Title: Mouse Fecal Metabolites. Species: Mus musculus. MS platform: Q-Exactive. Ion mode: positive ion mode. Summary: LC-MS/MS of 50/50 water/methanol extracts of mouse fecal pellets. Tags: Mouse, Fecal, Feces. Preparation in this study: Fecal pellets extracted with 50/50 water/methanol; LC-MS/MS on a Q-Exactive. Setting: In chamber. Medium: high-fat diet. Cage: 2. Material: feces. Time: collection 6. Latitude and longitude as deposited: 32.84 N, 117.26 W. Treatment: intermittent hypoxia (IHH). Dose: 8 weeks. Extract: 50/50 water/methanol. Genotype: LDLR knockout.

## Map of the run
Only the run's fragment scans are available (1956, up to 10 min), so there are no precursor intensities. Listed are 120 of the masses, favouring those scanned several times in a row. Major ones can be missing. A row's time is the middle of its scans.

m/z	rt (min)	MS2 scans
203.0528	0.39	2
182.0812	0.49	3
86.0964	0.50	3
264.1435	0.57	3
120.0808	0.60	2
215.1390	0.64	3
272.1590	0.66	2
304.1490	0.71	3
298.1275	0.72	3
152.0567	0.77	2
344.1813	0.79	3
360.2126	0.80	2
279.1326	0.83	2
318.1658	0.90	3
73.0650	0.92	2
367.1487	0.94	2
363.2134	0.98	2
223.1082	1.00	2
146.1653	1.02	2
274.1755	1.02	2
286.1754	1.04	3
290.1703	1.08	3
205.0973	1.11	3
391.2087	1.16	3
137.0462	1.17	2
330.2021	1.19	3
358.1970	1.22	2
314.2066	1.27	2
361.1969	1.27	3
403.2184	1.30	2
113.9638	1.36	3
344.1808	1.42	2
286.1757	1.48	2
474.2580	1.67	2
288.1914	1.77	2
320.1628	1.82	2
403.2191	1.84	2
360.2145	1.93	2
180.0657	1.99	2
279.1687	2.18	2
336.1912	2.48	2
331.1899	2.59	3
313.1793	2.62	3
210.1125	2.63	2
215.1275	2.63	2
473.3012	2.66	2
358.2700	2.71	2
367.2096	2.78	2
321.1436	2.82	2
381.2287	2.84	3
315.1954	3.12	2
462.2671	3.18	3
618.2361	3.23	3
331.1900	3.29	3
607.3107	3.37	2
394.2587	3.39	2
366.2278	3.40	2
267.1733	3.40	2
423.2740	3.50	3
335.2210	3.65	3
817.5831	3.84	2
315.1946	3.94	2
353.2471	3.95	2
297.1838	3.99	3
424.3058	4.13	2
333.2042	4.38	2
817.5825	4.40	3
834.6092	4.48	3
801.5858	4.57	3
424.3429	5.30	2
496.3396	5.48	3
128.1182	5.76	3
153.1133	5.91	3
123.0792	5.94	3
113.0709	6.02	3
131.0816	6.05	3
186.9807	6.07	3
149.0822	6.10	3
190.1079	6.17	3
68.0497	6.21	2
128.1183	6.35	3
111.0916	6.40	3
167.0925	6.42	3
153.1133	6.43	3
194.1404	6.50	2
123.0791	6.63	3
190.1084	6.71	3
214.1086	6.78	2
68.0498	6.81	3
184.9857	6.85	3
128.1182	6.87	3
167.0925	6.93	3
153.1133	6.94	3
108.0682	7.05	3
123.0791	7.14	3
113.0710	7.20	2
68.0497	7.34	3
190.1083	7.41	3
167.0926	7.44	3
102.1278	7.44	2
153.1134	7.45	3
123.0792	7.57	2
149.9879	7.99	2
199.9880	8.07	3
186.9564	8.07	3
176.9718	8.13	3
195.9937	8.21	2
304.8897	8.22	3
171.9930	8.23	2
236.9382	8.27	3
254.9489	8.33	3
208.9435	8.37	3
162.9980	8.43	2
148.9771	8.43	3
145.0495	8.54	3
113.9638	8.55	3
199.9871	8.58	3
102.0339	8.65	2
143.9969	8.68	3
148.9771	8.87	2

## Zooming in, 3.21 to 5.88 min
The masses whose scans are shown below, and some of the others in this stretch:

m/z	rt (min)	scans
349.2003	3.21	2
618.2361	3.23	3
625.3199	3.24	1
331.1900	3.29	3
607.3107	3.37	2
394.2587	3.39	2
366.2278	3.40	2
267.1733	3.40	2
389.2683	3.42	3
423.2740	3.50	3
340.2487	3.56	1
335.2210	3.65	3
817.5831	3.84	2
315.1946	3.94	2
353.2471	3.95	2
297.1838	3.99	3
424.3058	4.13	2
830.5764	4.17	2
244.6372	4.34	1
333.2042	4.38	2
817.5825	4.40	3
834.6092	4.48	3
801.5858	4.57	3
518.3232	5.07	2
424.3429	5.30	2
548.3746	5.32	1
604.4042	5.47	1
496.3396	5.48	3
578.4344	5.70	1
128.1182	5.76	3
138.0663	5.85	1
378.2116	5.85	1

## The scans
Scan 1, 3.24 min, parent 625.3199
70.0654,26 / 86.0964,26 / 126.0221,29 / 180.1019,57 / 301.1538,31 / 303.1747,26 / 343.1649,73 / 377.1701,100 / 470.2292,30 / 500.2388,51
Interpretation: Tentative composition C33H45N4O8+.
Peak formulas, by exact mass:
  70.0654 C4H8N+
  86.0964 C5H12N+
  180.1019 C10H14NO2+
  301.1538 C17H21N2O3+
  303.1747 C22H23O+
  343.1649 C19H23N2O4+
  377.1701 C19H25N2O6+
  470.2292 C25H32N3O6+
  500.2388 C26H34N3O7+

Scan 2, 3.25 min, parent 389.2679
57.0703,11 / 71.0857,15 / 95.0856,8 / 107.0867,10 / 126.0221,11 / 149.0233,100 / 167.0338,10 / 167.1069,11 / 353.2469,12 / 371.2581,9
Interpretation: C24H37O4+; most likely C24H36O4 as [M+H]+. No structure assigned.
Peak formulas, by exact mass:
  57.0703 C4H9+
  71.0857 C5H11+
  95.0856 C7H11+
  149.0233 C8H5O3+
  167.0338 C8H7O4+
  167.1069 C10H15O2+
  353.2469 C24H33O2+ loss of 2 H2O
  371.2581 C24H35O3+ loss of H2O

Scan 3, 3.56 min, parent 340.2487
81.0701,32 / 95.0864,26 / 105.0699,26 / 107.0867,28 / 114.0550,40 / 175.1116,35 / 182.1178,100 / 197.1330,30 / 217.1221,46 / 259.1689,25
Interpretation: Tentative composition C19H34NO4+. Another ion of the same compound would help confirm this.

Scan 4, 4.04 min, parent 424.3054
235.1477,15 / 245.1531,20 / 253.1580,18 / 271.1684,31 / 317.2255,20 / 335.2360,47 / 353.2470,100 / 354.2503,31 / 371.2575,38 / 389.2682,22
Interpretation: [M+NH4]+ of C24H38O5; best candidate, uncertain: 7-Ketodeoxycholic acid, CC(CCC(=O)O)C1CCC2C3C(=O)CC4CC(O)CCC4(C)C3CC(O)C12C. Likely class: Steroids and steroid derivatives.
Peak formulas, by exact mass:
  335.2360 C24H31O+
  353.2470 C24H33O2+
  371.2575 C24H35O3+ loss of 2 H2O + NH3
  389.2682 C24H37O4+ loss of H2O + NH3
Ranked candidates for C24H38O5 [M+NH4]+:
  7-Ketodeoxycholic acid, CC(CCC(=O)O)C1CCC2C3C(=O)CC4CC(O)CCC4(C)C3CC(O)C12C 0.67
  none of these 0.33

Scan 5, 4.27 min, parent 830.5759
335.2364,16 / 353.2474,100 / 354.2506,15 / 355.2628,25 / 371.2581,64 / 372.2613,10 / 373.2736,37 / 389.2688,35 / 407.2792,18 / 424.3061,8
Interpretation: This mass peaks at the same time as that of scan 4, and the two masses fit one molecule, C24H38O5, as [M+NH4]+ there and [2M+NH4]+ here. So this ion is probably C48H80NO10+.
Peak formulas, by exact mass:
  335.2364 C24H31O+
  353.2474 C24H33O2+
  355.2628 C24H35O2+
  371.2581 C24H35O3+
  373.2736 C24H37O3+
  389.2688 C24H37O4+
  407.2792 C24H39O5+
  424.3061 C24H42NO5+

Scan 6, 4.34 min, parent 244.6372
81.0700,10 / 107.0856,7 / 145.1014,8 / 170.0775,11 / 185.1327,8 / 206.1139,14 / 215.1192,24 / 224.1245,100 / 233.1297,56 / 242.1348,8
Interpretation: Unassigned.

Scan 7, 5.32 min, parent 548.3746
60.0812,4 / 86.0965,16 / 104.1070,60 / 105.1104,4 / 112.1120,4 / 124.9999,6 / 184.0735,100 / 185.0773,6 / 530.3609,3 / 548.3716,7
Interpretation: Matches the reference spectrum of LPC 20:2: C28H54NO7P, ion [M+H]+.
Peak formulas, by exact mass:
  86.0965 C5H12N+
  104.1070 C5H14NO+
  124.9999 C2H6O4P+
  184.0735 C5H15NO4P+
  548.3716 C28H55NO7P+ (precursor)

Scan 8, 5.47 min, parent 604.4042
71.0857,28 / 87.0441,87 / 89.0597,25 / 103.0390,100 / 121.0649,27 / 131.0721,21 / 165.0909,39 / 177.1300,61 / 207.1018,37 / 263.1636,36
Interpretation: Composition C31H58NO10+; not identified further.
Peak formulas, by exact mass:
  71.0857 C5H11+
  87.0441 C4H7O2+
  89.0597 C4H9O2+
  103.0390 C4H7O3+
  121.0649 C8H9O+
  165.0909 C10H13O2+
  207.1018 C12H15O3+
  263.1636 C16H23O3+

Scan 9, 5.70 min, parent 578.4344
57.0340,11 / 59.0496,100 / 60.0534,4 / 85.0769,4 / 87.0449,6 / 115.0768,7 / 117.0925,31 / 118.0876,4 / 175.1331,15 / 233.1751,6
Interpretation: Fragments with one fitting formula: 87.0449 C4H7O2+, 59.0496 C3H7O+, 57.0340 C3H5O+.

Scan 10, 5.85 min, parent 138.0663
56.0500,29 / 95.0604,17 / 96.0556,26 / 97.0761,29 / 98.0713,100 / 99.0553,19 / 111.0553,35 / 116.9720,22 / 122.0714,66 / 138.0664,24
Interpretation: Tentative composition C6H8N3O+.
Peak formulas, by exact mass:
  56.0500 C3H6N+ loss of C3H2N2O
  95.0604 C5H7N2+ loss of HNCO
  96.0556 C4H6N3+ loss of C2H2O
  99.0553 C4H7N2O+ loss of C2HN
  111.0553 C5H7N2O+ loss of HCN
  138.0664 C6H8N3O+ (precursor)

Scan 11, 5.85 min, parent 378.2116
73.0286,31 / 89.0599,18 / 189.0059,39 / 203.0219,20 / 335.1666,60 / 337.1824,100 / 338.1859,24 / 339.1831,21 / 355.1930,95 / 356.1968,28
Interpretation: Likely metal adduct ion.

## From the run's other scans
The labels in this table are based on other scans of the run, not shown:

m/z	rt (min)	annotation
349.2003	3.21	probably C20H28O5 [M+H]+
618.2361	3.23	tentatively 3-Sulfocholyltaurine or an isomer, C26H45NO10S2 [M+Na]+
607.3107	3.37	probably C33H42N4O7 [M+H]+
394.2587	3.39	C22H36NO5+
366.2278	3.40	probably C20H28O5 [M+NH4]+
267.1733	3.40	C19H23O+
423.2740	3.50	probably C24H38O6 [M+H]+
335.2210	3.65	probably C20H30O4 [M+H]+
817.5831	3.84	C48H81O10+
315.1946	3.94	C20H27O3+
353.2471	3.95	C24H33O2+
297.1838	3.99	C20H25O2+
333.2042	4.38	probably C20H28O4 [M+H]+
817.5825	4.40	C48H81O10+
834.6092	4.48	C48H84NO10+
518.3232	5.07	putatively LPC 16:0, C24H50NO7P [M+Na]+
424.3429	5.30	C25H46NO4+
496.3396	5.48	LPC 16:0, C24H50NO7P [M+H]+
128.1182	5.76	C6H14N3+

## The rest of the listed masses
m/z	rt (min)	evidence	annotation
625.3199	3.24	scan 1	tentatively C33H45N4O8+
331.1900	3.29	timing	probably [M+H-H2O]+ of the molecule that gives 349.2003 (C20H28O5)
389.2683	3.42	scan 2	probably C24H36O4 [M+H]+
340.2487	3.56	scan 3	tentatively C19H34NO4+
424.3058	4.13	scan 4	tentatively 7-Ketodeoxycholic acid, C24H38O5 [M+NH4]+
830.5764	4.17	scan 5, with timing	probably [2M+NH4]+ of the molecule that gives 424.3058 (tentatively 7-Ketodeoxycholic acid)
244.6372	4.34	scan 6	unassigned
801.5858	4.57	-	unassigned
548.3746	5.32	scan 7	putatively LPC 20:2, C28H54NO7P [M+H]+
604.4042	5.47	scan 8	C31H58NO10+
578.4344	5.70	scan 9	unassigned
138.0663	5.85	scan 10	tentatively C6H8N3O+
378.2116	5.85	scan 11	probably a metal adduct ion

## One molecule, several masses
- At 3.21 min, 2 masses probably come from one molecule, C20H28O5: 349.2003 [M+H]+ and 331.1900 [M+H-H2O]+.
- At 4.13 min, 2 masses probably come from one molecule, tentatively 7-Ketodeoxycholic acid (C24H38O5): 424.3058 [M+NH4]+ and 830.5764 [2M+NH4]+.